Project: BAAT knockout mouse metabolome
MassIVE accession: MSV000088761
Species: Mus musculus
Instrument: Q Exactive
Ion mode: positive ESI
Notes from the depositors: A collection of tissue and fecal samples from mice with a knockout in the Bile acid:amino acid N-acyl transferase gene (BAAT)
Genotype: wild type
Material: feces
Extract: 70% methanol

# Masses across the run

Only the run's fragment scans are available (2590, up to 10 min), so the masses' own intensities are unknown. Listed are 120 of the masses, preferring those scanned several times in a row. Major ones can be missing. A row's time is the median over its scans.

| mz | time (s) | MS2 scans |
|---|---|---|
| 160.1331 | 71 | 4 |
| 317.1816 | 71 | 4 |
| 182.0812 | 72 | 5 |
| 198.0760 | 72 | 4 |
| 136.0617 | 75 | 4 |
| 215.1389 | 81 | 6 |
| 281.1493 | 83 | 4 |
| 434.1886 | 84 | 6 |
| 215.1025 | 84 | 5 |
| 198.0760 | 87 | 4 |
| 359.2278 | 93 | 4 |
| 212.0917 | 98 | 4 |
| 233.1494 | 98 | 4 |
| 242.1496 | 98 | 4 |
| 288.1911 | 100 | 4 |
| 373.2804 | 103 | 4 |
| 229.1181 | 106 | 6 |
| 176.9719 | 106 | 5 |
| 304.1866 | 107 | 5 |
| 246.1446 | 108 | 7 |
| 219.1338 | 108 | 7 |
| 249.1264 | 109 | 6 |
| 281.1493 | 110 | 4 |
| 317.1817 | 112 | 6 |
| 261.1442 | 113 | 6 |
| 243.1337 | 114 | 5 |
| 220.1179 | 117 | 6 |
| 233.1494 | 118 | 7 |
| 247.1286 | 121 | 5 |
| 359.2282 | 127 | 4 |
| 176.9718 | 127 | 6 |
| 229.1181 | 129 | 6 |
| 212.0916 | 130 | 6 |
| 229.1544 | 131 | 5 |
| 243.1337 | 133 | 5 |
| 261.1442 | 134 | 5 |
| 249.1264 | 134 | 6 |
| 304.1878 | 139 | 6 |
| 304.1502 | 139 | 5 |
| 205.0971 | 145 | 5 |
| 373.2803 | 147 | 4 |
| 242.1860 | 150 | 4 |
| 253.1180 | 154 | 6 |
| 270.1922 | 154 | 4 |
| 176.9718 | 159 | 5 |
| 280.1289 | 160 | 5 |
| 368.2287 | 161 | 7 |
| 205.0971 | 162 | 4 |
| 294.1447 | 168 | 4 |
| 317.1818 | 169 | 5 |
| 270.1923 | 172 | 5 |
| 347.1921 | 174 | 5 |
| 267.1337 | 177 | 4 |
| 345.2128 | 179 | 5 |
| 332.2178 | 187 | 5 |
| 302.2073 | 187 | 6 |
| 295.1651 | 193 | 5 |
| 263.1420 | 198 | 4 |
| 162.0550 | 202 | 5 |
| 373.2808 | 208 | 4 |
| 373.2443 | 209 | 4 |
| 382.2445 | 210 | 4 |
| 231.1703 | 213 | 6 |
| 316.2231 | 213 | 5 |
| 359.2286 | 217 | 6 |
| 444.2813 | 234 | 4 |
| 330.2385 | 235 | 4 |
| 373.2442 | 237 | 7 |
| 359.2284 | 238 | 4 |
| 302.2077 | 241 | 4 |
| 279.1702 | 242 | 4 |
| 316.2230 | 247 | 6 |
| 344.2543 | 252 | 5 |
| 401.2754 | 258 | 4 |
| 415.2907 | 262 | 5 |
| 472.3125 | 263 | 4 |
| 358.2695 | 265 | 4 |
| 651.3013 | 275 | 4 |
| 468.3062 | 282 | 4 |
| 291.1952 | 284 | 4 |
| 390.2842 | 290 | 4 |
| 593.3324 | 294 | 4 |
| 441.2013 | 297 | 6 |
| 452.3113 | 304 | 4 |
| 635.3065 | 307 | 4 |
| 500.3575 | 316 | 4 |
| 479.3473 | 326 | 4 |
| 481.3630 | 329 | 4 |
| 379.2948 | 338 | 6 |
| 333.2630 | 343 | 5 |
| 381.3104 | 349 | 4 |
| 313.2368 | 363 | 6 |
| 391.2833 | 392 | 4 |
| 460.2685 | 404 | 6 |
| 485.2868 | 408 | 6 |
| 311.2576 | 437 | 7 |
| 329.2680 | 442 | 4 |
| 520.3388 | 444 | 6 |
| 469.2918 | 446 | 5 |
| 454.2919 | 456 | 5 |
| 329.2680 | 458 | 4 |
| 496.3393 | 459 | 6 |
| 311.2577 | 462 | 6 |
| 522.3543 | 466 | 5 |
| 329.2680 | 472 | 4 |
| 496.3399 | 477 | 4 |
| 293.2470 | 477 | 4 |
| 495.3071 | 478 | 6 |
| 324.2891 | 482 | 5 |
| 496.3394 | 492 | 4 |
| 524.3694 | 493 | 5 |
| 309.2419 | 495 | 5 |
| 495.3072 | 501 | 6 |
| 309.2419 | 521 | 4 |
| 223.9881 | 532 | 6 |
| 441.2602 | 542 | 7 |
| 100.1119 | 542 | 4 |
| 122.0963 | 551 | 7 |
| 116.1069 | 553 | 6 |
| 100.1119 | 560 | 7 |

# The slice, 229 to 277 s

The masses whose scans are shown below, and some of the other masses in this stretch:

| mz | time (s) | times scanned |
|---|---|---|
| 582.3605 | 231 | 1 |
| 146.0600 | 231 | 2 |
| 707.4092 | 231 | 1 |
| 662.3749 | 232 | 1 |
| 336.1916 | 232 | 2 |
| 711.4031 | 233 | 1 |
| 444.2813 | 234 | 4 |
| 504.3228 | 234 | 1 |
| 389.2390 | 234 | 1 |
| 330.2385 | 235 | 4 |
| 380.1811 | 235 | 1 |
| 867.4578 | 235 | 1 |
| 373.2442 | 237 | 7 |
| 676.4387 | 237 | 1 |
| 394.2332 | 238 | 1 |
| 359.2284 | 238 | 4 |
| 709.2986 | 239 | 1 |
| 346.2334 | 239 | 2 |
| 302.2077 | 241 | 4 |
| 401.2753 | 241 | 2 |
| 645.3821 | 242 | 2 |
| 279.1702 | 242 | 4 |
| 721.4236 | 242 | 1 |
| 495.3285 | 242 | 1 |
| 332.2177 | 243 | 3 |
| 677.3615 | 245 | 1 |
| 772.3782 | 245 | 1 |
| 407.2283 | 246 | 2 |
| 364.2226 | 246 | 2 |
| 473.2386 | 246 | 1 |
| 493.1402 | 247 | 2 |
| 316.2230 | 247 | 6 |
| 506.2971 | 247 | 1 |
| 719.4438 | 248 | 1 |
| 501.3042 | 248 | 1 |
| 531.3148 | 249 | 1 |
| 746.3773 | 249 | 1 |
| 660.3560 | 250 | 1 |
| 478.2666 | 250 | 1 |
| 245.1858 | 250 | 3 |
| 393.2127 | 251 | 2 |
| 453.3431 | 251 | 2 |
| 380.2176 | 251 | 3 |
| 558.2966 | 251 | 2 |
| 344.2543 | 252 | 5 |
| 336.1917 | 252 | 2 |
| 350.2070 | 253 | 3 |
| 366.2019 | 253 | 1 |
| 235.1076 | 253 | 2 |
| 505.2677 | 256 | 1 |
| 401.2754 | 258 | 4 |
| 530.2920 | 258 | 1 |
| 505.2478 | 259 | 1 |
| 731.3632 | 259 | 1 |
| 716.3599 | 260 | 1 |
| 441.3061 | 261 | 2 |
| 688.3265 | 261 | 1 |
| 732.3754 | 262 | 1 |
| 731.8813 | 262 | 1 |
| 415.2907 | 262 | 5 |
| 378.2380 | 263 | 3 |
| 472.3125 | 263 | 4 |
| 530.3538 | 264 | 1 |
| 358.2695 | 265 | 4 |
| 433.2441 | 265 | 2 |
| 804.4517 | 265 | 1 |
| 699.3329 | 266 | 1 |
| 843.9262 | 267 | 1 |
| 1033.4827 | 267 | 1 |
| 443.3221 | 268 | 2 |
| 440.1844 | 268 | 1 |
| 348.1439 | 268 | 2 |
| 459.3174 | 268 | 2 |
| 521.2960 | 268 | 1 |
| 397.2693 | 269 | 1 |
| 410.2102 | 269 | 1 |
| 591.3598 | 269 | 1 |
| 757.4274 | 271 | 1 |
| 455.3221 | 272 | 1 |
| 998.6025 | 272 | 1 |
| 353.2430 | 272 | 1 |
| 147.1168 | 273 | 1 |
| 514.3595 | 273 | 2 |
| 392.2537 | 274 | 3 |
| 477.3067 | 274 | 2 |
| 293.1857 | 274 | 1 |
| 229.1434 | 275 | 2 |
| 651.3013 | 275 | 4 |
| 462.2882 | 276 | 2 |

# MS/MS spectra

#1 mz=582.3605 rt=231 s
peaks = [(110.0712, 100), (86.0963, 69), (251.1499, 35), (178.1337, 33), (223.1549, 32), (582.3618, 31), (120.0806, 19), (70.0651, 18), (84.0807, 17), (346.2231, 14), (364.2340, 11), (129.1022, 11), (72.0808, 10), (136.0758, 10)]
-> Likely formula C27H47N7O7 ([M+H]+, ion C27H48N7O7+).
Peak assignments: 582.3618 C27H48N7O7+ precursor; 251.1499 C12H19N4O2+; 223.1549 C11H19N4O+; 178.1337 C10H16N3+; 136.0758 C8H10NO+; 129.1022 C6H13N2O+; 120.0806 C8H10N+; 110.0712 C5H8N3+; 86.0963 C5H12N+; 84.0807 C5H10N+; 72.0808 C4H10N+; 70.0651 C4H8N+

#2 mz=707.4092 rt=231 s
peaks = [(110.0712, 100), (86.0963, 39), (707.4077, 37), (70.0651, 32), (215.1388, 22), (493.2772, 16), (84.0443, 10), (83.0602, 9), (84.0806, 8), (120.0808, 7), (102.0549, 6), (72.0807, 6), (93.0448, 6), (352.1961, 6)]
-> Tentative composition C33H55N8O9+.
Peak assignments: 707.4077 C33H55N8O9+ precursor; 352.1961 C15H30NO8+; 215.1388 C10H19N2O3+; 120.0808 C8H10N+; 110.0712 C5H8N3+; 102.0549 C4H8NO2+; 93.0448 C5H5N2+; 86.0963 C5H12N+; 84.0806 C5H10N+; 84.0443 C4H6NO+; 83.0602 C4H7N2+; 72.0807 C4H10N+; 70.0651 C4H8N+

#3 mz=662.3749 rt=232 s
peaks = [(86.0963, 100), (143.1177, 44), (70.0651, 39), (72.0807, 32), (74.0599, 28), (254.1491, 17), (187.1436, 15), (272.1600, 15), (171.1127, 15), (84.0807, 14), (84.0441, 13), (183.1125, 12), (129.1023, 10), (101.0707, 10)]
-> Small ions: 171.1127 C8H15N2O2+, 143.1177 C7H15N2O+, 129.1023 C6H13N2O+, 101.0707 C4H9N2O+, 86.0963 C5H12N+, 84.0807 C5H10N+, 84.0441 C4H6NO+, 74.0599 C3H8NO+, 72.0807 C4H10N+, 70.0651 C4H8N+. Commonly read as 86.0963 (leucine or isoleucine immonium), 70.0651 (proline immonium), though other structures fit. Candidate ion formulas, none certain: C33H52N5O9+, score 0.16.

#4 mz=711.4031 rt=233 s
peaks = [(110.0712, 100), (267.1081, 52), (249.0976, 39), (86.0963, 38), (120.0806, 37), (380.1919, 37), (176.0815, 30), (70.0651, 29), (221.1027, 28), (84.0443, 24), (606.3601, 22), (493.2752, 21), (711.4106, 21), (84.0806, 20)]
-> Likely formula C32H54N8O10 ([M+H]+, ion C32H55N8O10+). Class: Polypeptides.
Peak assignments: 711.4106 C32H55N8O10+ precursor; 606.3601 C29H48N7O7+; 176.0815 C9H10N3O+; 120.0806 C8H10N+; 110.0712 C5H8N3+; 86.0963 C5H12N+; 84.0806 C5H10N+; 84.0443 C4H6NO+; 70.0651 C4H8N+

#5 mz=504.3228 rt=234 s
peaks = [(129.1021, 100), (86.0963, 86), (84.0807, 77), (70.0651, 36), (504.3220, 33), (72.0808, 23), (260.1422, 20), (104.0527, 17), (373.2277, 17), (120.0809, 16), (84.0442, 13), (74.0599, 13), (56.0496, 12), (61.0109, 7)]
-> Small ions: 129.1021 C6H13N2O+, 120.0809 C8H10N+, 86.0963 C5H12N+, 84.0807 C5H10N+, 84.0442 C4H6NO+, 74.0599 C3H8NO+, 72.0808 C4H10N+, 70.0651 C4H8N+, 56.0496 C3H6N+. Commonly read as 120.0809 (phenylalanine immonium), 86.0963 (leucine or isoleucine immonium), 84.0807 (lysine or pipecolate immonium), though other structures fit.

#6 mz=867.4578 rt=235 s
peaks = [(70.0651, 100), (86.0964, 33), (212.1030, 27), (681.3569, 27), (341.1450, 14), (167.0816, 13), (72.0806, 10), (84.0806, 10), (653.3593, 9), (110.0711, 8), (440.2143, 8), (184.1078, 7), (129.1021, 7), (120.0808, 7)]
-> Small ions: 167.0816 C8H11N2O2+, 129.1021 C6H13N2O+, 120.0808 C8H10N+, 110.0711 C5H8N3+, 86.0964 C5H12N+, 84.0806 C5H10N+, 72.0806 C4H10N+, 70.0651 C4H8N+. Commonly read as 86.0964 (leucine or isoleucine immonium), 70.0651 (proline immonium), though other structures fit.

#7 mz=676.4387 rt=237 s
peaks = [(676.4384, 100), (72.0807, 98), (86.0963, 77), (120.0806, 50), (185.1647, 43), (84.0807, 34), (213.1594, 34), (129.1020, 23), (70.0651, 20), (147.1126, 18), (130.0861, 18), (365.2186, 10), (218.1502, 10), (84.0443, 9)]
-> Likely formula C34H57N7O7 ([M+H]+, ion C34H58N7O7+).
Peak assignments: 676.4384 C34H58N7O7+ precursor; 365.2186 C18H29N4O4+; 218.1502 C9H20N3O3+; 213.1594 C11H21N2O2+; 185.1647 C10H21N2O+; 147.1126 C6H15N2O2+; 130.0861 C6H12NO2+; 129.1020 C6H13N2O+; 120.0806 C8H10N+; 86.0963 C5H12N+; 84.0807 C5H10N+; 84.0443 C4H6NO+; 72.0807 C4H10N+; 70.0651 C4H8N+

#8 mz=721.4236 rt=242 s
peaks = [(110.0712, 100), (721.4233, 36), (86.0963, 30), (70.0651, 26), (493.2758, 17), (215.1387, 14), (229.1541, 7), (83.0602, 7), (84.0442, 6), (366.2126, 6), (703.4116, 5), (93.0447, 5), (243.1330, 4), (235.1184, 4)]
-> Likely formula C34H56N8O9 ([M+H]+, ion C34H57N8O9+). Class: Polypeptides.
Peak assignments: 721.4233 C34H57N8O9+ precursor; 703.4116 C34H55N8O8+ (loss of H2O); 493.2758 C23H37N6O6+; 243.1330 C11H19N2O4+; 235.1184 C11H15N4O2+; 229.1541 C11H21N2O3+; 215.1387 C10H19N2O3+; 110.0712 C5H8N3+; 93.0447 C5H5N2+; 86.0963 C5H12N+; 84.0442 C4H6NO+; 83.0602 C4H7N2+; 70.0651 C4H8N+

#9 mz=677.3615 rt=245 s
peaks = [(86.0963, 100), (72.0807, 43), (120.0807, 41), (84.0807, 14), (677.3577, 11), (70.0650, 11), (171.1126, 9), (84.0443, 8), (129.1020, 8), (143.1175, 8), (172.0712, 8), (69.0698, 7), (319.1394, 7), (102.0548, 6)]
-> Small ions: 172.0712 C6H10N3O3+, 171.1126 C8H15N2O2+, 143.1175 C7H15N2O+, 129.1020 C6H13N2O+, 120.0807 C8H10N+, 102.0548 C4H8NO2+, 86.0963 C5H12N+, 84.0807 C5H10N+, 84.0443 C4H6NO+, 72.0807 C4H10N+, 70.0650 C4H8N+, 69.0698 C5H9+. Commonly read as 120.0807 (phenylalanine immonium), 86.0963 (leucine or isoleucine immonium), though other structures fit. Candidate ion formulas, none certain: C35H53N2O11+, score 0.14; C30H53N4O13+, score 0.13.

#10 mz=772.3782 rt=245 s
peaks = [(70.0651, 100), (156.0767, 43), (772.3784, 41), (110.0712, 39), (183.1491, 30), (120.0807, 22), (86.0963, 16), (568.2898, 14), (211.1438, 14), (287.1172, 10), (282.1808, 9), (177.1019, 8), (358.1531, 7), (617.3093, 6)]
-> Likely formula C36H53N9O8S ([M+H]+, ion C36H54N9O8S+).
Peak assignments: 772.3784 C36H54N9O8S+ precursor; 183.1491 C10H19N2O+; 177.1019 C10H13N2O+; 156.0767 C6H10N3O2+; 120.0807 C8H10N+; 110.0712 C5H8N3+; 86.0963 C5H12N+; 70.0651 C4H8N+

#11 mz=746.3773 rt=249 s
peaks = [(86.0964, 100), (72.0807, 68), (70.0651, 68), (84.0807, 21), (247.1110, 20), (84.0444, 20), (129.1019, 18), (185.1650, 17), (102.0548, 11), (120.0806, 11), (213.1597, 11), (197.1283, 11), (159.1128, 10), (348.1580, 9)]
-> Tentative composition C32H56N7O11S+.
Peak assignments: 213.1597 C11H21N2O2+; 197.1283 C10H17N2O2+; 185.1650 C10H21N2O+; 159.1128 C7H15N2O2+; 129.1019 C6H13N2O+; 120.0806 C8H10N+; 102.0548 C4H8NO2+; 86.0964 C5H12N+; 84.0807 C5H10N+; 84.0444 C4H6NO+; 72.0807 C4H10N+; 70.0651 C4H8N+

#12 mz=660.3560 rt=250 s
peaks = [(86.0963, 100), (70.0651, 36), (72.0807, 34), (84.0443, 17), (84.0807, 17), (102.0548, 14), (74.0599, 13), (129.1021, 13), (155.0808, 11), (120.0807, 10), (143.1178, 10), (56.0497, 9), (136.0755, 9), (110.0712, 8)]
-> Tentative composition C28H50N7O11+. The call may need more than this one scan.
Peak assignments: 155.0808 C7H11N2O2+; 143.1178 C7H15N2O+; 136.0755 C8H10NO+; 129.1021 C6H13N2O+; 120.0807 C8H10N+; 110.0712 C5H8N3+; 102.0548 C4H8NO2+; 86.0963 C5H12N+; 84.0807 C5H10N+; 84.0443 C4H6NO+; 74.0599 C3H8NO+; 72.0807 C4H10N+; 70.0651 C4H8N+; 56.0497 C3H6N+

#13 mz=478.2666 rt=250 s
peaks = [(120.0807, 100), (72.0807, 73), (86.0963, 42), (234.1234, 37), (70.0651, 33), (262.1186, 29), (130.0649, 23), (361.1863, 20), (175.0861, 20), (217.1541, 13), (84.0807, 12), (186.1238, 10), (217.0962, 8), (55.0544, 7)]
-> Likely formula C23H35N5O6 ([M+H]+, ion C23H36N5O6+). Class: Polypeptides.
Candidates for C23H35N5O6 [M+H]+, with the chance of each: CC(C)C(NC(=O)C(NC(=O)C(Cc1ccccc1)NC(=O)C(N)CC(N)=O)C(C)C)C(=O)O (in silico), p=22%; other, p=78%
Peak assignments: 361.1863 C18H25N4O4+; 262.1186 C13H16N3O3+; 234.1234 C12H16N3O2+; 217.1541 C10H21N2O3+; 217.0962 C12H13N2O2+; 186.1238 C8H16N3O2+; 175.0861 C10H11N2O+; 130.0649 C9H8N+; 120.0807 C8H10N+; 86.0963 C5H12N+; 84.0807 C5H10N+; 72.0807 C4H10N+; 70.0651 C4H8N+; 55.0544 C4H7+

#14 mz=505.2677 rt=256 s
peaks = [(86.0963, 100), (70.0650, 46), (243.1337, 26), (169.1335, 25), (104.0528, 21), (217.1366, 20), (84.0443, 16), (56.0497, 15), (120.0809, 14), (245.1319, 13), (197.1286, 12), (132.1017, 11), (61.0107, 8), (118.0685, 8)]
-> Tentative composition C22H41N4O7S+.
Peak assignments: 243.1337 C11H19N2O4+; 217.1366 C10H21N2OS+; 197.1286 C10H17N2O2+; 169.1335 C9H17N2O+; 132.1017 C6H14NO2+; 120.0809 C8H10N+; 118.0685 C5H12NS+; 104.0528 C4H10NS+; 86.0963 C5H12N+; 84.0443 C4H6NO+; 70.0650 C4H8N+; 61.0107 C2H5S+; 56.0497 C3H6N+

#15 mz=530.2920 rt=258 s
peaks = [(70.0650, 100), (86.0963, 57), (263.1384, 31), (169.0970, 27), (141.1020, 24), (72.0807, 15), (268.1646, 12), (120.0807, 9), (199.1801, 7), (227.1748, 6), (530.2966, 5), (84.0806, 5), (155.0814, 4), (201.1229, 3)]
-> Tentative composition C22H40N7O8+. The call may need more than this one scan.
Peak assignments: 530.2966 C22H40N7O8+ precursor; 268.1646 C13H22N3O3+; 263.1384 C14H19N2O3+; 227.1748 C12H23N2O2+; 199.1801 C11H23N2O+; 169.0970 C8H13N2O2+; 155.0814 C7H11N2O2+; 141.1020 C7H13N2O+; 120.0807 C8H10N+; 86.0963 C5H12N+; 84.0806 C5H10N+; 72.0807 C4H10N+; 70.0650 C4H8N+

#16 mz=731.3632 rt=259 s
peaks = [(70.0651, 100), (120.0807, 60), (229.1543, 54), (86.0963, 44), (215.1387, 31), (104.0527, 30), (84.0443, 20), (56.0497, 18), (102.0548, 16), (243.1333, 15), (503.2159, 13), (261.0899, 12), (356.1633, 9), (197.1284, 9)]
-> Tentative composition C32H55N6O11S+. Another ion of the same compound would help confirm this.
Peak assignments: 503.2159 C21H35N4O8S+; 243.1333 C11H19N2O4+; 229.1543 C11H21N2O3+; 215.1387 C10H19N2O3+; 197.1284 C10H17N2O2+; 120.0807 C8H10N+; 104.0527 C4H10NS+; 102.0548 C4H8NO2+; 86.0963 C5H12N+; 84.0443 C4H6NO+; 70.0651 C4H8N+; 56.0497 C3H6N+

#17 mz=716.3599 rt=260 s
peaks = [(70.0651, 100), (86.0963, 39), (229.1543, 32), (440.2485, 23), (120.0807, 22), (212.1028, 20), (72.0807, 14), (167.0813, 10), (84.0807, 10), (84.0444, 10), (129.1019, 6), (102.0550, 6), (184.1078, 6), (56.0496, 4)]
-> Small ions: 167.0813 C8H11N2O2+, 129.1019 C6H13N2O+, 120.0807 C8H10N+, 102.0550 C4H8NO2+, 86.0963 C5H12N+, 84.0807 C5H10N+, 84.0444 C4H6NO+, 72.0807 C4H10N+, 70.0651 C4H8N+. Commonly read as 120.0807 (phenylalanine immonium), 86.0963 (leucine or isoleucine immonium), 70.0651 (proline immonium), though other structures fit. Candidate ion formulas, none certain: C33H54N3O14+, score 0.15.

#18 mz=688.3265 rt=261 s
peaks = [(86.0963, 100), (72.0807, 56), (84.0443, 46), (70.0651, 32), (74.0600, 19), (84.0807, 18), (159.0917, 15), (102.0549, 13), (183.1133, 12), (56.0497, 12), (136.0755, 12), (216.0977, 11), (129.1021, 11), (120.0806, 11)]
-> Small ions: 159.0917 C10H11N2+, 136.0755 C8H10NO+, 129.1021 C6H13N2O+, 120.0806 C8H10N+, 102.0549 C4H8NO2+, 86.0963 C5H12N+, 84.0807 C5H10N+, 84.0443 C4H6NO+, 74.0600 C3H8NO+, 72.0807 C4H10N+, 70.0651 C4H8N+, 56.0497 C3H6N+. Commonly read as 86.0963 (leucine or isoleucine immonium), 84.0807 (lysine or pipecolate immonium), 84.0443 (glutamate or glutamine fragment), though other structures fit.

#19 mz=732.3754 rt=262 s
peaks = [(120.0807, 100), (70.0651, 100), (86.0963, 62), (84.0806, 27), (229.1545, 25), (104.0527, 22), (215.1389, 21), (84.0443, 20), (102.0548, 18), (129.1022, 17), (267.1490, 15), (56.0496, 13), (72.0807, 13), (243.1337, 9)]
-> Small ions: 129.1022 C6H13N2O+, 120.0807 C8H10N+, 102.0548 C4H8NO2+, 86.0963 C5H12N+, 84.0806 C5H10N+, 84.0443 C4H6NO+, 72.0807 C4H10N+, 70.0651 C4H8N+, 56.0496 C3H6N+. Commonly read as 120.0807 (phenylalanine immonium), 86.0963 (leucine or isoleucine immonium), 84.0806 (lysine or pipecolate immonium), though other structures fit.

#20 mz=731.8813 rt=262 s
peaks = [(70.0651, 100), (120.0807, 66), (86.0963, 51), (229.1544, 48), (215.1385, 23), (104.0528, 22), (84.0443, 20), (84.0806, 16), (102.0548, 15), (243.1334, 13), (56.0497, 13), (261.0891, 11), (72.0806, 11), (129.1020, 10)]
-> Small ions: 129.1020 C6H13N2O+, 120.0807 C8H10N+, 102.0548 C4H8NO2+, 86.0963 C5H12N+, 84.0806 C5H10N+, 84.0443 C4H6NO+, 72.0806 C4H10N+, 70.0651 C4H8N+, 56.0497 C3H6N+. Commonly read as 120.0807 (phenylalanine immonium), 86.0963 (leucine or isoleucine immonium), 84.0806 (lysine or pipecolate immonium), though other structures fit.

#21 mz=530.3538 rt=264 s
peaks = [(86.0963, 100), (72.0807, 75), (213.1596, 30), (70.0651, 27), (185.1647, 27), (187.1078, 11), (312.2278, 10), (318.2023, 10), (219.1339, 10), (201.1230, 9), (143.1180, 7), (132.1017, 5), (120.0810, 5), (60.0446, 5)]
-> Likely formula C25H47N5O7 ([M+H]+, ion C25H48N5O7+). Class: Carboxylic acids and derivatives.
Peak assignments: 318.2023 C14H28N3O5+; 312.2278 C16H30N3O3+; 219.1339 C9H19N2O4+; 213.1596 C11H21N2O2+; 201.1230 C9H17N2O3+; 187.1078 C8H15N2O3+; 185.1647 C10H21N2O+; 143.1180 C7H15N2O+; 132.1017 C6H14NO2+; 120.0810 C8H10N+; 86.0963 C5H12N+; 72.0807 C4H10N+; 70.0651 C4H8N+; 60.0446 C2H6NO+

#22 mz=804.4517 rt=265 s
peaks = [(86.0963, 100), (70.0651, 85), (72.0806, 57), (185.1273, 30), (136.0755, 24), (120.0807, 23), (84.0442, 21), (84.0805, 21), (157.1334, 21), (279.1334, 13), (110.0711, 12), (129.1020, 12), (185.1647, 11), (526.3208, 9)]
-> Small ions: 157.1334 C8H17N2O+, 136.0755 C8H10NO+, 129.1020 C6H13N2O+, 120.0807 C8H10N+, 110.0711 C5H8N3+, 86.0963 C5H12N+, 84.0805 C5H10N+, 84.0442 C4H6NO+, 72.0806 C4H10N+, 70.0651 C4H8N+. Commonly read as 136.0755 (tyrosine immonium), 120.0807 (phenylalanine immonium), 86.0963 (leucine or isoleucine immonium), though other structures fit.

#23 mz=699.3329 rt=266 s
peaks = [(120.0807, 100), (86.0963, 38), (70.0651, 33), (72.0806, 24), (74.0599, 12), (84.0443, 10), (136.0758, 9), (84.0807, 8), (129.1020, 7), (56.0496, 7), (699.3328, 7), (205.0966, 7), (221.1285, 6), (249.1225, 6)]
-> Small ions: 136.0758 C8H10NO+, 129.1020 C6H13N2O+, 120.0807 C8H10N+, 86.0963 C5H12N+, 84.0807 C5H10N+, 84.0443 C4H6NO+, 74.0599 C3H8NO+, 72.0806 C4H10N+, 70.0651 C4H8N+, 56.0496 C3H6N+. Commonly read as 120.0807 (phenylalanine immonium), 86.0963 (leucine or isoleucine immonium), 70.0651 (proline immonium), though other structures fit. Candidate ion formulas, none certain: C33H51N2O14+, score 0.25.

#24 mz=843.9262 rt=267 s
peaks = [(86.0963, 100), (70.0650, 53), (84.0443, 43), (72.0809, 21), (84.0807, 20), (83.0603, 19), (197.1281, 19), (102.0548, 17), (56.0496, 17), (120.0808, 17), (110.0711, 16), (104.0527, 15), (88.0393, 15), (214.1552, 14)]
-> Small ions: 120.0808 C8H10N+, 110.0711 C5H8N3+, 102.0548 C4H8NO2+, 88.0393 C3H6NO2+, 86.0963 C5H12N+, 84.0807 C5H10N+, 84.0443 C4H6NO+, 83.0603 C4H7N2+, 72.0809 C4H10N+, 70.0650 C4H8N+, 56.0496 C3H6N+. Commonly read as 120.0808 (phenylalanine immonium), 110.0711 (histidine immonium), 86.0963 (leucine or isoleucine immonium), though other structures fit.

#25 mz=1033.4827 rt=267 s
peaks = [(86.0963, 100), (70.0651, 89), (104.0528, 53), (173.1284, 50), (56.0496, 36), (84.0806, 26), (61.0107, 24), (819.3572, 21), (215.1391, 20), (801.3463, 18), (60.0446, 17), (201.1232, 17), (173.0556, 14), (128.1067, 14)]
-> Small ions: 173.1284 C8H17N2O2+, 173.0556 C6H9N2O4+, 128.1067 C7H14NO+, 86.0963 C5H12N+, 84.0806 C5H10N+, 70.0651 C4H8N+, 60.0446 C2H6NO+, 56.0496 C3H6N+. Commonly read as 86.0963 (leucine or isoleucine immonium), 84.0806 (lysine or pipecolate immonium), 70.0651 (proline immonium), though other structures fit.

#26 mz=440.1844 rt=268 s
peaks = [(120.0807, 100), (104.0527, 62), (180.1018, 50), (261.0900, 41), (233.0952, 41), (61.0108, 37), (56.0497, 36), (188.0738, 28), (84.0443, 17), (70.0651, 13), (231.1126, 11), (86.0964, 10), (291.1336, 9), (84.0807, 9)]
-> Likely formula C20H29N3O6S ([M+H]+, ion C20H30N3O6S+).
Candidates for C20H29N3O6S [M+H]+, with the chance of each: COC(=O)C(Cc1ccccc1)NC(=O)C(CCC(=O)O)NC(=O)C(N)CCSC (in silico), p=23%; other, p=77%
Peak assignments: 291.1336 C15H19N2O4+; 231.1126 C13H15N2O2+; 188.0738 C8H14NO2S+; 180.1018 C10H14NO2+; 120.0807 C8H10N+; 104.0527 C4H10NS+; 86.0964 C5H12N+; 84.0807 C5H10N+; 84.0443 C4H6NO+; 70.0651 C4H8N+; 61.0108 C2H5S+; 56.0497 C3H6N+

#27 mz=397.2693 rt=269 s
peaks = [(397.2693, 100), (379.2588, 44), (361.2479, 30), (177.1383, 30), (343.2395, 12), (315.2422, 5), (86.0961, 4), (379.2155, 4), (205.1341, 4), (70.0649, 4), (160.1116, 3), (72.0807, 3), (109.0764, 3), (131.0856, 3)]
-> Composition C21H37N2O5+; not identified further. May be an in-source fragment.
Peak assignments: 397.2693 C21H37N2O5+ precursor; 379.2588 C21H35N2O4+ (loss of H2O); 361.2479 C21H33N2O3+ (loss of 2 H2O); 315.2422 C20H31N2O+; 205.1341 C12H17N2O+; 177.1383 C11H17N2+; 160.1116 C11H14N+; 131.0856 C10H11+; 109.0764 C6H9N2+; 86.0961 C5H12N+; 72.0807 C4H10N+; 70.0649 C4H8N+

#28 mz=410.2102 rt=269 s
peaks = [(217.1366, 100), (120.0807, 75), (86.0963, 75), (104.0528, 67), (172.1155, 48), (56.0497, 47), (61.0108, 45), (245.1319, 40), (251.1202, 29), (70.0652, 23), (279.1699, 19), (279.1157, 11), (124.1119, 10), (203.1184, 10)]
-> Likely formula C20H31N3O4S ([M+H]+, ion C20H32N3O4S+). Class: Polypeptides.
Candidates for C20H31N3O4S [M+H]+, with the chance of each: Met-Ile-Phe, CCC(C)C(NC(=O)C(N)CCSC)C(=O)NC(Cc1ccccc1)C(=O)O, p=45%; Met-Leu-Phe acetate salt, CSCCC(N)C(=O)NC(CC(C)C)C(=O)NC(Cc1ccccc1)C(=O)O, p=20%; other, p=35%
Peak assignments: 279.1699 C15H23N2O3+; 279.1157 C14H19N2O2S+; 251.1202 C13H19N2OS+; 217.1366 C10H21N2OS+; 203.1184 C12H15N2O+; 172.1155 C9H18NS+; 124.1119 C8H14N+; 120.0807 C8H10N+; 104.0528 C4H10NS+; 86.0963 C5H12N+; 70.0652 C4H8N+; 61.0108 C2H5S+; 56.0497 C3H6N+

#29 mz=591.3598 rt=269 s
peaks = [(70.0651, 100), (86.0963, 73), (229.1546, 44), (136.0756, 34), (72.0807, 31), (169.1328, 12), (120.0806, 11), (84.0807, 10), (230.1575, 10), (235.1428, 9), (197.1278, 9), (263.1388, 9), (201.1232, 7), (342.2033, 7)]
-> Small ions: 136.0756 C8H10NO+, 120.0806 C8H10N+, 86.0963 C5H12N+, 84.0807 C5H10N+, 72.0807 C4H10N+, 70.0651 C4H8N+. Commonly read as 136.0756 (tyrosine immonium), 86.0963 (leucine or isoleucine immonium), 70.0651 (proline immonium), though other structures fit. Candidate ion formulas, none certain: C27H51N4O10+, score 0.09.

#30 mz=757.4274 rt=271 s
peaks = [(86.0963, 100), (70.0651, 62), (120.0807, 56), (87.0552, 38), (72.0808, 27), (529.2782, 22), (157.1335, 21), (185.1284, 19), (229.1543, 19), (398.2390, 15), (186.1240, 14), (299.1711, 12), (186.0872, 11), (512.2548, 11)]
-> Small ions: 157.1335 C8H17N2O+, 120.0807 C8H10N+, 87.0552 C3H7N2O+, 86.0963 C5H12N+, 72.0808 C4H10N+, 70.0651 C4H8N+. Commonly read as 120.0807 (phenylalanine immonium), 86.0963 (leucine or isoleucine immonium), 70.0651 (proline immonium), though other structures fit. Candidate ion formulas, none certain: C42H57N6O7+, score 0.08.

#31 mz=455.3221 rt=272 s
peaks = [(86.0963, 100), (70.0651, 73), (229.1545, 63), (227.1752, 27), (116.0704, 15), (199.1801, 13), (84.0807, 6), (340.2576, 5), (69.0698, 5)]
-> Likely formula C23H42N4O5 ([M+H]+, ion C23H43N4O5+). Class: Polypeptides.
Peak assignments: 229.1545 C11H21N2O3+; 227.1752 C12H23N2O2+; 199.1801 C11H23N2O+; 116.0704 C5H10NO2+; 86.0963 C5H12N+; 84.0807 C5H10N+; 70.0651 C4H8N+; 69.0698 C5H9+

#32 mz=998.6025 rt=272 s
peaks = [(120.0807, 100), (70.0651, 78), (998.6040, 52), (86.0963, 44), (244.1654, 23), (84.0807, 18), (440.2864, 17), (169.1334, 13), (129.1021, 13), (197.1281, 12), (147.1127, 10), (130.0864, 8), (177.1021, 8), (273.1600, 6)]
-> Small ions: 169.1334 C9H17N2O+, 147.1127 C6H15N2O2+, 130.0864 C6H12NO2+, 129.1021 C6H13N2O+, 120.0807 C8H10N+, 86.0963 C5H12N+, 84.0807 C5H10N+, 70.0651 C4H8N+. Commonly read as 120.0807 (phenylalanine immonium), 86.0963 (leucine or isoleucine immonium), 84.0807 (lysine or pipecolate immonium), though other structures fit.

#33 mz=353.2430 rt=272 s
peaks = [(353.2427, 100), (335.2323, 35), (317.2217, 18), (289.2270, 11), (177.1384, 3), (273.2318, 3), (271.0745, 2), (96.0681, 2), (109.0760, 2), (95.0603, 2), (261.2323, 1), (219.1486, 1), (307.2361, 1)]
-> Likely formula C19H32N2O4 ([M+H]+, ion C19H33N2O4+).
Peak assignments: 353.2427 C19H33N2O4+ precursor; 335.2323 C19H31N2O3+ (loss of H2O); 317.2217 C19H29N2O2+ (loss of 2 H2O); 289.2270 C18H29N2O+ (loss of CH2O2 + H2O); 273.2318 C18H29N2+ (loss of CH4O4); 261.2323 C17H29N2+ (loss of C2H4O4); 177.1384 C11H17N2+; 109.0760 C6H9N2+; 95.0603 C5H7N2+

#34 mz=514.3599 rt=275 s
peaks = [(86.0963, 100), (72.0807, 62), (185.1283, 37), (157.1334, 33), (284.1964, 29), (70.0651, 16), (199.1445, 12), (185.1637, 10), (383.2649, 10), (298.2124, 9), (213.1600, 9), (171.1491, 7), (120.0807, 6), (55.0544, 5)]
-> Likely formula C25H47N5O6 ([M+H]+, ion C25H48N5O6+).
Peak assignments: 383.2649 C19H35N4O4+; 298.2124 C15H28N3O3+; 284.1964 C14H26N3O3+; 213.1600 C11H21N2O2+; 199.1445 C10H19N2O2+; 185.1637 C10H21N2O+; 185.1283 C9H17N2O2+; 171.1491 C9H19N2O+; 157.1334 C8H17N2O+; 120.0807 C8H10N+; 86.0963 C5H12N+; 72.0807 C4H10N+; 70.0651 C4H8N+; 55.0544 C4H7+

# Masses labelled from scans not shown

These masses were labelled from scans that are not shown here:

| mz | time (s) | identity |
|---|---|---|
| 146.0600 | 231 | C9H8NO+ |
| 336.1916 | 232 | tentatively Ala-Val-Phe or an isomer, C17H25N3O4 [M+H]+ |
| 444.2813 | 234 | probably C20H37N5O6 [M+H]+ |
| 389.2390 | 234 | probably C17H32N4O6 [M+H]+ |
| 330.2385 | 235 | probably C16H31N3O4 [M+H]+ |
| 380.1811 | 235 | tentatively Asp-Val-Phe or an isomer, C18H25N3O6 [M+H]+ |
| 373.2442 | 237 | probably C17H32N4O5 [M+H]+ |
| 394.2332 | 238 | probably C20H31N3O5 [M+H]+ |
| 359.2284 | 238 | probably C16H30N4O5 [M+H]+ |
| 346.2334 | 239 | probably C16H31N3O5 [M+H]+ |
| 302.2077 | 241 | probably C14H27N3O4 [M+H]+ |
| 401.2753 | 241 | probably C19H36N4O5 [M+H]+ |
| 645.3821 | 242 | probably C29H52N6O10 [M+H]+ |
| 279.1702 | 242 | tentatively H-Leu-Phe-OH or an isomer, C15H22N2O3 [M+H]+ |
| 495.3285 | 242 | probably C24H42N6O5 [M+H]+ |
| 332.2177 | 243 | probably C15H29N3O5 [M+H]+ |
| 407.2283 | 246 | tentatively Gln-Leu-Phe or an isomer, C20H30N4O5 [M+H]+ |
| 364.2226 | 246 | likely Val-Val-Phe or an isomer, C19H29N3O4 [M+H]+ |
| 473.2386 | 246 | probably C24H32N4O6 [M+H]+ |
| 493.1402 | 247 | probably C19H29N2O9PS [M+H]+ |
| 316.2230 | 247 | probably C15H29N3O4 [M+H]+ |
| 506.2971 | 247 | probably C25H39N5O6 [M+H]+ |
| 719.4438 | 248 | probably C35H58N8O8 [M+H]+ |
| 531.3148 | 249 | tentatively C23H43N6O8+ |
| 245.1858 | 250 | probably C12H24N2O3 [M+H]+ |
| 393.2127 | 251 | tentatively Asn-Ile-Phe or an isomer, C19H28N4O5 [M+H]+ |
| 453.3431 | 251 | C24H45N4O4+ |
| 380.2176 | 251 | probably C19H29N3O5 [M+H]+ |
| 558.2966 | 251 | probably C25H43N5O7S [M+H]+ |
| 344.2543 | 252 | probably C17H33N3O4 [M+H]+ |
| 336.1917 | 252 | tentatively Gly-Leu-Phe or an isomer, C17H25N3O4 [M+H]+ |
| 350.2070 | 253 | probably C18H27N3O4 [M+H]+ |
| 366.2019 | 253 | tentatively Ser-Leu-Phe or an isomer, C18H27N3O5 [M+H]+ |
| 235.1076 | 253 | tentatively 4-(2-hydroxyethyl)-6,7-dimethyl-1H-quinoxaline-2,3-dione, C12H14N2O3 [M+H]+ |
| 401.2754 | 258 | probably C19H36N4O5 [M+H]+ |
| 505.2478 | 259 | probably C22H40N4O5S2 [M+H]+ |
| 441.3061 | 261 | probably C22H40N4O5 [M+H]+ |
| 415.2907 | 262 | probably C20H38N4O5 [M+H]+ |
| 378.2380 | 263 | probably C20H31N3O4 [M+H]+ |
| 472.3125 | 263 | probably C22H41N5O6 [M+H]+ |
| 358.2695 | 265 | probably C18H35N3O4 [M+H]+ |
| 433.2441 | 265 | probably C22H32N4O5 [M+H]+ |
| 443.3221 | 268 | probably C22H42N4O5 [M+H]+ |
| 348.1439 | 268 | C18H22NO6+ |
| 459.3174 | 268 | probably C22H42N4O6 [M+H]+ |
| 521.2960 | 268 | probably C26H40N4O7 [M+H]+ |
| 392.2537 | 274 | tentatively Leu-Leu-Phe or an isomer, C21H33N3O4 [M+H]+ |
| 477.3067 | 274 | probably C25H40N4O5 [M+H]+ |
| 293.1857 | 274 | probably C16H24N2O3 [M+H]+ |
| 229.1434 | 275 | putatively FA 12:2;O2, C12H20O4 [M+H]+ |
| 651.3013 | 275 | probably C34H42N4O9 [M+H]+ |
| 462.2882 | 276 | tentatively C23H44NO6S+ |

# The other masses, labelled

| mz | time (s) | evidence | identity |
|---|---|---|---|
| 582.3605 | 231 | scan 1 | probably C27H47N7O7 [M+H]+ |
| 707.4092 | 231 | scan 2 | tentatively C33H55N8O9+ |
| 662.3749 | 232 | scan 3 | unknown |
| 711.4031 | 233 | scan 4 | probably C32H54N8O10 [M+H]+ |
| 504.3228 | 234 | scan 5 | unknown |
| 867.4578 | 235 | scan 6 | unknown |
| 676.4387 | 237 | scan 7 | probably C34H57N7O7 [M+H]+ |
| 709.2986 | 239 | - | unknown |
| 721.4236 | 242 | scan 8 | probably C34H56N8O9 [M+H]+ |
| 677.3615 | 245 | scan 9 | unknown |
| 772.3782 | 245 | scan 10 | probably C36H53N9O8S [M+H]+ |
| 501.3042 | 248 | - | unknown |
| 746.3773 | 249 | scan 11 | tentatively C32H56N7O11S+ |
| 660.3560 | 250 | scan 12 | tentatively C28H50N7O11+ |
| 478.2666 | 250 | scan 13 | probably C23H35N5O6 [M+H]+ |
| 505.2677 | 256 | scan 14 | tentatively C22H41N4O7S+ |
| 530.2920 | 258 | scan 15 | tentatively C22H40N7O8+ |
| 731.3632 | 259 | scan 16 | tentatively C32H55N6O11S+ |
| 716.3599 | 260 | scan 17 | unknown |
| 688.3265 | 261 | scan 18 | unknown |
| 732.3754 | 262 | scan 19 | unknown |
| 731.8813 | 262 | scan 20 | unknown |
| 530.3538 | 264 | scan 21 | probably C25H47N5O7 [M+H]+ |
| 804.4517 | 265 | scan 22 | unknown |
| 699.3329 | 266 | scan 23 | unknown |
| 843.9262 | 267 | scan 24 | unknown |
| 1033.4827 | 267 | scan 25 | unknown |
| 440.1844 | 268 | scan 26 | probably C20H29N3O6S [M+H]+ |
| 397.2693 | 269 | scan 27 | C21H37N2O5+ |
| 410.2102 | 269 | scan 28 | probably C20H31N3O4S [M+H]+ |
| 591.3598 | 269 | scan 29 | unknown |
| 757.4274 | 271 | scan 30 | unknown |
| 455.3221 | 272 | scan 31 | probably C23H42N4O5 [M+H]+ |
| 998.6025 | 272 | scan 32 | unknown |
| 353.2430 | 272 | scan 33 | probably C19H32N2O4 [M+H]+ |
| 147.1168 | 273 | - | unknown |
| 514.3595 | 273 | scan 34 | probably C25H47N5O6 [M+H]+ |